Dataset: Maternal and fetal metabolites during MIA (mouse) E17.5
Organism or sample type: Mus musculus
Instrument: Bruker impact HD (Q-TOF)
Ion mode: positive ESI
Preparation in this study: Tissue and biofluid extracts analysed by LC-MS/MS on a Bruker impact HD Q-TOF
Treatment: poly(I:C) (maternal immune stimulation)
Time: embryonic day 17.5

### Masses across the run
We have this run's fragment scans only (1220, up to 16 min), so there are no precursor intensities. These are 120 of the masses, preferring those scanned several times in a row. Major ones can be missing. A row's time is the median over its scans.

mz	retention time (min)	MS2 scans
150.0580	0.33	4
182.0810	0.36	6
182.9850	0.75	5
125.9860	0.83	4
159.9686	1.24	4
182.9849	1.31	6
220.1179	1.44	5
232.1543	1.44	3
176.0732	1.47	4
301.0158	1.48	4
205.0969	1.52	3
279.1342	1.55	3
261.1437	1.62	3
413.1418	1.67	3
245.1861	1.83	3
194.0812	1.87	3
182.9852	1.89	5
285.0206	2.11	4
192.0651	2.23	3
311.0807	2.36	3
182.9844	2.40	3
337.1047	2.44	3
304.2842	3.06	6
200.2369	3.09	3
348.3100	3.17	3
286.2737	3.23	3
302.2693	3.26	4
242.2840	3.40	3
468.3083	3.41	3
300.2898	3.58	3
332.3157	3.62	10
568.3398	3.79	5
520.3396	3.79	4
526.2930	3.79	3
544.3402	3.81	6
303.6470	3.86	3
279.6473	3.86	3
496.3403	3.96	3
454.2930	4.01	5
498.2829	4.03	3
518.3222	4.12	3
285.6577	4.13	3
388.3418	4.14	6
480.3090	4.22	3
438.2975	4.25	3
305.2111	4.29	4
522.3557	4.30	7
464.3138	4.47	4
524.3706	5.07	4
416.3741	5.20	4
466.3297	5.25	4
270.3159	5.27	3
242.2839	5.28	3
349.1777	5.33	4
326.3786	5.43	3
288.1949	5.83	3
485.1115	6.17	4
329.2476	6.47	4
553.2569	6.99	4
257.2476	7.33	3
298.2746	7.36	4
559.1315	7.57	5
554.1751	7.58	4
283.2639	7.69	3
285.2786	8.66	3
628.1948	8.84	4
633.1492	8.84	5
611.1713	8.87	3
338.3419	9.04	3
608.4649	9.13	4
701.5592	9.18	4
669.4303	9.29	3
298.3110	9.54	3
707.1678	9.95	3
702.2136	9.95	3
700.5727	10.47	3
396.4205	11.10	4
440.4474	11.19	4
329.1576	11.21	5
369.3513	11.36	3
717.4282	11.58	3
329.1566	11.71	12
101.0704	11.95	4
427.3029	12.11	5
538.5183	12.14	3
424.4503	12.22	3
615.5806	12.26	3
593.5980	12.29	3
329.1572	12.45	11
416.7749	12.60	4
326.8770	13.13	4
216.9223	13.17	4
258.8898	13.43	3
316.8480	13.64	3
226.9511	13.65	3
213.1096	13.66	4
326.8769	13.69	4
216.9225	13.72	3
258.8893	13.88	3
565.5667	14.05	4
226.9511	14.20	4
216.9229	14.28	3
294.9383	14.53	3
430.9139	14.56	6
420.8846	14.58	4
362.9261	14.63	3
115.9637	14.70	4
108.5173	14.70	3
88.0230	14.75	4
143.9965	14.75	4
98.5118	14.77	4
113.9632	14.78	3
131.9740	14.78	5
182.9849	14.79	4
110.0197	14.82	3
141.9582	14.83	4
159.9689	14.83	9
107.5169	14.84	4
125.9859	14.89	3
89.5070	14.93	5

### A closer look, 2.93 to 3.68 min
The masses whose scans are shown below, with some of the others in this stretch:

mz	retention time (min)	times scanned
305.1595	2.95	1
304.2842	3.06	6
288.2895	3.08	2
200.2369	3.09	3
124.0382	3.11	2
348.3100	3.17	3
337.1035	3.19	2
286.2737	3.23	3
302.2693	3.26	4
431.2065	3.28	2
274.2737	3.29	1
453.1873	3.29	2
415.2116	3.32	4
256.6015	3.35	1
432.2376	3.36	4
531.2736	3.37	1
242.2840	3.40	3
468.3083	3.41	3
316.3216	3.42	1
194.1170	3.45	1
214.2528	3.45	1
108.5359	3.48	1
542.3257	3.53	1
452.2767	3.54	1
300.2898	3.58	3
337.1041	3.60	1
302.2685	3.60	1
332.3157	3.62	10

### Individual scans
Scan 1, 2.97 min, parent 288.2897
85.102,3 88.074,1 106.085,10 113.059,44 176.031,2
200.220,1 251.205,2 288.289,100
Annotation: The ion is C17H38NO2+.

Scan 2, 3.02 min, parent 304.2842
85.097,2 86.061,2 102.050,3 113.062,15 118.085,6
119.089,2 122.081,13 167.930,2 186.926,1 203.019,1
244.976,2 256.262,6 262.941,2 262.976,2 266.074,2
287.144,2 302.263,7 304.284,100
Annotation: Tentative composition C17H38NO3+. This scan alone may not settle the call.

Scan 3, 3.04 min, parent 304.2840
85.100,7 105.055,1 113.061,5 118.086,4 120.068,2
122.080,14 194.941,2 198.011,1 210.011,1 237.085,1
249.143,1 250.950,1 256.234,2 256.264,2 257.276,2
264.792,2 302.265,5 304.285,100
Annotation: Tentative composition C17H38NO3+. Estimated probability 0.58.
Peaks: 85.100 C6H13+; 105.055 C4H9O3+; 118.086 C5H12NO2+; 122.080 C4H12NO3+; 256.264 C16H34NO+; 304.285 precursor

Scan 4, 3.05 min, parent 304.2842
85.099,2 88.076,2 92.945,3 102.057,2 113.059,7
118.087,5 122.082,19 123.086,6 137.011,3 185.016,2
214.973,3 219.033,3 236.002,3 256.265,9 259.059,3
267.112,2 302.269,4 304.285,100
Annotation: Tentative composition C17H38NO3+.

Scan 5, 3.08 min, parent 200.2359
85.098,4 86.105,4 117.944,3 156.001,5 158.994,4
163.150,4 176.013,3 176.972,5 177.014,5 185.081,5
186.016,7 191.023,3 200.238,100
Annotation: Tentative composition C13H30N+. This scan alone may not settle the call.

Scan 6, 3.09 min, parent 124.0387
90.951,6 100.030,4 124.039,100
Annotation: Tentative composition C6H6NO2+. This scan alone may not settle the call.

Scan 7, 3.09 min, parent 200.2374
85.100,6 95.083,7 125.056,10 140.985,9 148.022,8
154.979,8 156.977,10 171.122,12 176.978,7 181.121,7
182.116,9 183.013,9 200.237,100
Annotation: Tentative composition C13H30N+.

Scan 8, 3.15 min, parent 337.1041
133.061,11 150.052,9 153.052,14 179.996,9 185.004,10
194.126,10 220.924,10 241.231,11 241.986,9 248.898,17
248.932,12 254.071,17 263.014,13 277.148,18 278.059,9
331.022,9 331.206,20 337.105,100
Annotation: The ion is C18H18NaO5+. This ion alone may not settle the call.

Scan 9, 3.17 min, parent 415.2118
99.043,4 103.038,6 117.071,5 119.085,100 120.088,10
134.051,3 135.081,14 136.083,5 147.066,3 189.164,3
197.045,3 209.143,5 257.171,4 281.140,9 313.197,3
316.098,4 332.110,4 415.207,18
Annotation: Ion C24H31O6+, likely [M+H]+ of C24H30O6; structure open. Estimated probability 0.77.
Peaks: 103.038 C4H7O3+; 117.071 C9H9+; 119.085 C9H11+; 135.081 C9H11O+; 281.140 C15H21O5+; 415.207 precursor

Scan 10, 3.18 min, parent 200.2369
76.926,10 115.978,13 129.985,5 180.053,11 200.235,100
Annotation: The ion is C13H30N+.

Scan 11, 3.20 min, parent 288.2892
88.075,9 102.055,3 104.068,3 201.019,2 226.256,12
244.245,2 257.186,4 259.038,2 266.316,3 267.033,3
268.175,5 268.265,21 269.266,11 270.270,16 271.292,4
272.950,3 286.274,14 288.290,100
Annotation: Tentative composition C17H38NO2+.

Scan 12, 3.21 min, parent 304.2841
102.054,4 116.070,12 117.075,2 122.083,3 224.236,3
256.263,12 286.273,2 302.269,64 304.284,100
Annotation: Tentative composition C17H38NO3+.

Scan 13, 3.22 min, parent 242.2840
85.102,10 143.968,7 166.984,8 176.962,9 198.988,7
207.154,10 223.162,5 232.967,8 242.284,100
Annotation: The ion is C16H36N+.

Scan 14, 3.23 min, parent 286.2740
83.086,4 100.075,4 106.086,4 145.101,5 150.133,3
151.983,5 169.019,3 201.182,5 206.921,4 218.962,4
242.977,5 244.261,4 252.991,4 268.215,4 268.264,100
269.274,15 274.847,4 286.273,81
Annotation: Ion C17H36NO2+, likely [M+H]+ of C17H35NO2; structure open. Estimated probability 0.83.
Peaks: 268.264 C17H34NO+; 286.273 precursor

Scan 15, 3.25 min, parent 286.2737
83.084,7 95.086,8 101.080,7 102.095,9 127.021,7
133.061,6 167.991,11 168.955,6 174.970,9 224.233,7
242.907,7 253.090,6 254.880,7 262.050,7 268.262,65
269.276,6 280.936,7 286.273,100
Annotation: Ion C17H36NO2+, likely [M+H]+ of C17H35NO2; structure open.

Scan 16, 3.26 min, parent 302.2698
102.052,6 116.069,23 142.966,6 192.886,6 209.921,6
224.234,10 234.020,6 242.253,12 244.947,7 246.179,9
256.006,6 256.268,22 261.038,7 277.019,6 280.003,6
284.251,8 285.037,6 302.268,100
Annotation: Tentative composition C17H36NO3+. This scan alone may not settle the call.

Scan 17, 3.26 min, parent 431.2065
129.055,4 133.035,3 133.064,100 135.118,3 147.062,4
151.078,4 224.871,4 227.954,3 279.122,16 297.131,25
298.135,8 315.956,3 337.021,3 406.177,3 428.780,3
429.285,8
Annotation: Tentative composition C24H31O7+. Estimated probability 0.67.
Peaks: 133.064 C9H9O+; 279.122 C15H19O5+; 297.131 C15H21O6+

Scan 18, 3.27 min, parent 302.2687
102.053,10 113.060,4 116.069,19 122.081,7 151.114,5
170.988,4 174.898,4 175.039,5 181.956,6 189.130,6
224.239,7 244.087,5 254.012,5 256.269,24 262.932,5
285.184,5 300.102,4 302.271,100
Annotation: Tentative composition C17H36NO3+.

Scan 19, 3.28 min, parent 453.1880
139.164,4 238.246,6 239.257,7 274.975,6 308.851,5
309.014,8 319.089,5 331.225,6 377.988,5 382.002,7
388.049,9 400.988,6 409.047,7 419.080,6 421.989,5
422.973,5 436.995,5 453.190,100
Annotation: Tentative composition C24H30NaO7+. This ion alone may not settle the call.

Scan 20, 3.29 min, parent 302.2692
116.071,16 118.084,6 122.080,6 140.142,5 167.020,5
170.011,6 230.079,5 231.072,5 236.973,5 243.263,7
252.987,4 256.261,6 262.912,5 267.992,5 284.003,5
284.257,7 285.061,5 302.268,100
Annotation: Tentative composition C17H36NO3+.

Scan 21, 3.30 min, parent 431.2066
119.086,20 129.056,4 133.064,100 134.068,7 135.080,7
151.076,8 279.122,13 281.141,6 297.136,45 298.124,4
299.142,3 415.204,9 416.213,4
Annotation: Ion C24H31O7+, likely [M+H]+ of C24H30O7; structure open. Estimated probability 0.94.
Peaks: 119.086 C9H11+; 133.064 C9H9O+; 135.080 C9H11O+; 151.076 C9H11O2+; 279.122 C15H19O5+

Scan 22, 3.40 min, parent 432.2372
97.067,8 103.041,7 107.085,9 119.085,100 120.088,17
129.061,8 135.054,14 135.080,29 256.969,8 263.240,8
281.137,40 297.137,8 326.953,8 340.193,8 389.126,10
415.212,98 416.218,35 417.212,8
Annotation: This mass peaks at the same time as that of scan 9, and the two masses fit one molecule, C24H30O6, as [M+H]+ there and [M+NH4]+ here. That would make the ion C24H34NO6+.
Peaks: 107.085 C8H11+; 119.085 C9H11+; 135.080 C9H11O+; 281.137 C15H21O5+; 340.193 C21H26NO3+; 415.212 C24H31O6+

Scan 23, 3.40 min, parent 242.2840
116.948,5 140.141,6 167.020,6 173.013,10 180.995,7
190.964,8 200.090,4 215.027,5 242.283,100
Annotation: Tentative composition C16H36N+.

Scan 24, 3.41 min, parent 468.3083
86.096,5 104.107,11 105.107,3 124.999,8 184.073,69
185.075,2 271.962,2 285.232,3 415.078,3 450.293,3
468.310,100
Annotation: Level 3: LPC 14:0 | C22H46NO7P | [M+H]+.
Peaks: 86.096 C5H12N+; 104.107 C5H14NO+; 124.999 C2H6O4P+; 184.073 C5H15NO4P+; 468.310 precursor

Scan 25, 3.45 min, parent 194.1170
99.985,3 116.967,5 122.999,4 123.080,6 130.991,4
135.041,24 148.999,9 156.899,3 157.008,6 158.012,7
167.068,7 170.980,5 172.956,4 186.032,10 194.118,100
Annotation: Tentative composition C11H16NO2+. This scan alone may not settle the call.

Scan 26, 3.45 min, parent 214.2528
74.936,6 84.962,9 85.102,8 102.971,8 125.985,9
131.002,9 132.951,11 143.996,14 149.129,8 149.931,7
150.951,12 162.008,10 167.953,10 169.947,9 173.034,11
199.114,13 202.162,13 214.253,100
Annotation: Tentative composition C14H32N+.

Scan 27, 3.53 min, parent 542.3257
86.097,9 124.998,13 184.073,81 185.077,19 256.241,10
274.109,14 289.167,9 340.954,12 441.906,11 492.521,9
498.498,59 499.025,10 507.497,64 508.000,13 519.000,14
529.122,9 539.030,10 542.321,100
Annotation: lysophosphatidylcholine; LPC 20:5; C28H48NO7P; [M+H]+.
Peaks: 86.097 C5H12N+; 184.073 C5H15NO4P+; 274.109 C15H16NO4+

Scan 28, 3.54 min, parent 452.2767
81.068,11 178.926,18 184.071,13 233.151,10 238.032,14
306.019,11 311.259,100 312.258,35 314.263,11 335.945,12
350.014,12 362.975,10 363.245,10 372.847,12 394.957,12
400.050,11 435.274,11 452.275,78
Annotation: Tentative composition C21H43NO7P+. Estimated probability 0.80.
Peaks: 311.259 C19H35O3+; 452.275 precursor

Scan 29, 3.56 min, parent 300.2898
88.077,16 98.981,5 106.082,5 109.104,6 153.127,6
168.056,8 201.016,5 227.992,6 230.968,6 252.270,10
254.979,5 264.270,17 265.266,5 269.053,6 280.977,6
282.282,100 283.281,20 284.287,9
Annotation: The ion is C18H38NO2+.

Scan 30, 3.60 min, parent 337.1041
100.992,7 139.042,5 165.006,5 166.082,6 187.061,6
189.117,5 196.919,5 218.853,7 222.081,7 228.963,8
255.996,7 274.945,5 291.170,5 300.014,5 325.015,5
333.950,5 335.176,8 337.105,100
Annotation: The ion is C18H18NaO5+. This ion alone may not settle the call.

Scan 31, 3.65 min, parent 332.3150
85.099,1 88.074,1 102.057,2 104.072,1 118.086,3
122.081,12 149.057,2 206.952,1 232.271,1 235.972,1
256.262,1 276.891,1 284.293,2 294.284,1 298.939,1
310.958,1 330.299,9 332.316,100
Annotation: Tentative composition C19H42NO3+. This scan alone may not settle the call. Estimated probability 0.79.
Peaks: 118.086 C5H12NO2+; 122.081 C4H12NO3+; 256.262 C16H34NO+; 284.293 C18H38NO+; 332.316 precursor

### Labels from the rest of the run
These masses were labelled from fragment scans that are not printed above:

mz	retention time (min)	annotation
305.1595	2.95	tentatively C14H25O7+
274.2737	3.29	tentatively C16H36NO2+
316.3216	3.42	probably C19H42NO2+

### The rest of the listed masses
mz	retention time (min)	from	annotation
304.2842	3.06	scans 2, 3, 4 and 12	tentatively C17H38NO3+
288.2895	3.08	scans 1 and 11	probably C17H38NO2+
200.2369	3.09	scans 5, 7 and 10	tentatively C13H30N+
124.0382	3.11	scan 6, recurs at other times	tentatively C6H6NO2+ (perhaps background, or a peak's tail)
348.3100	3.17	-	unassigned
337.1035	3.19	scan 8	probably C18H18NaO5+
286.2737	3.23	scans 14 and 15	probably C17H35NO2 [M+H]+
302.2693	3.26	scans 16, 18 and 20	tentatively C17H36NO3+
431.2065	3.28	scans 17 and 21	probably C24H30O7 [M+H]+
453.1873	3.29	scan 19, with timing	probably [M+Na]+ of the molecule that gives 431.2065 (C24H30O7)
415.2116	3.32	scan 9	probably C24H30O6 [M+H]+
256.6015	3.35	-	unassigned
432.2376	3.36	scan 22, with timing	probably [M+NH4]+ of the molecule that gives 415.2116 (C24H30O6)
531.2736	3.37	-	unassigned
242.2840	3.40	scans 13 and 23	probably C16H36N+
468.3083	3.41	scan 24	LPC 14:0, C22H46NO7P [M+H]+
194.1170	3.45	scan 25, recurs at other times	tentatively C11H16NO2+ (perhaps background, or a peak's tail)
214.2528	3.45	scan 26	tentatively C14H32N+
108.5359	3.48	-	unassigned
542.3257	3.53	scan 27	LPC 20:5, C28H48NO7P [M+H]+
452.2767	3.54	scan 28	tentatively C21H43NO7P+
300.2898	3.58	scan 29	probably C18H38NO2+
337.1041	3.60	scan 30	probably C18H18NaO5+
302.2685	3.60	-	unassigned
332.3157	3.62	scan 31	tentatively C19H42NO3+

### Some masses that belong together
- At 3.28 min, 2 masses probably come from one molecule, C24H30O7: 431.2065 [M+H]+ and 453.1873 [M+Na]+.
- At 3.32 min, 2 masses probably come from one molecule, C24H30O6: 415.2116 [M+H]+ and 432.2376 [M+NH4]+.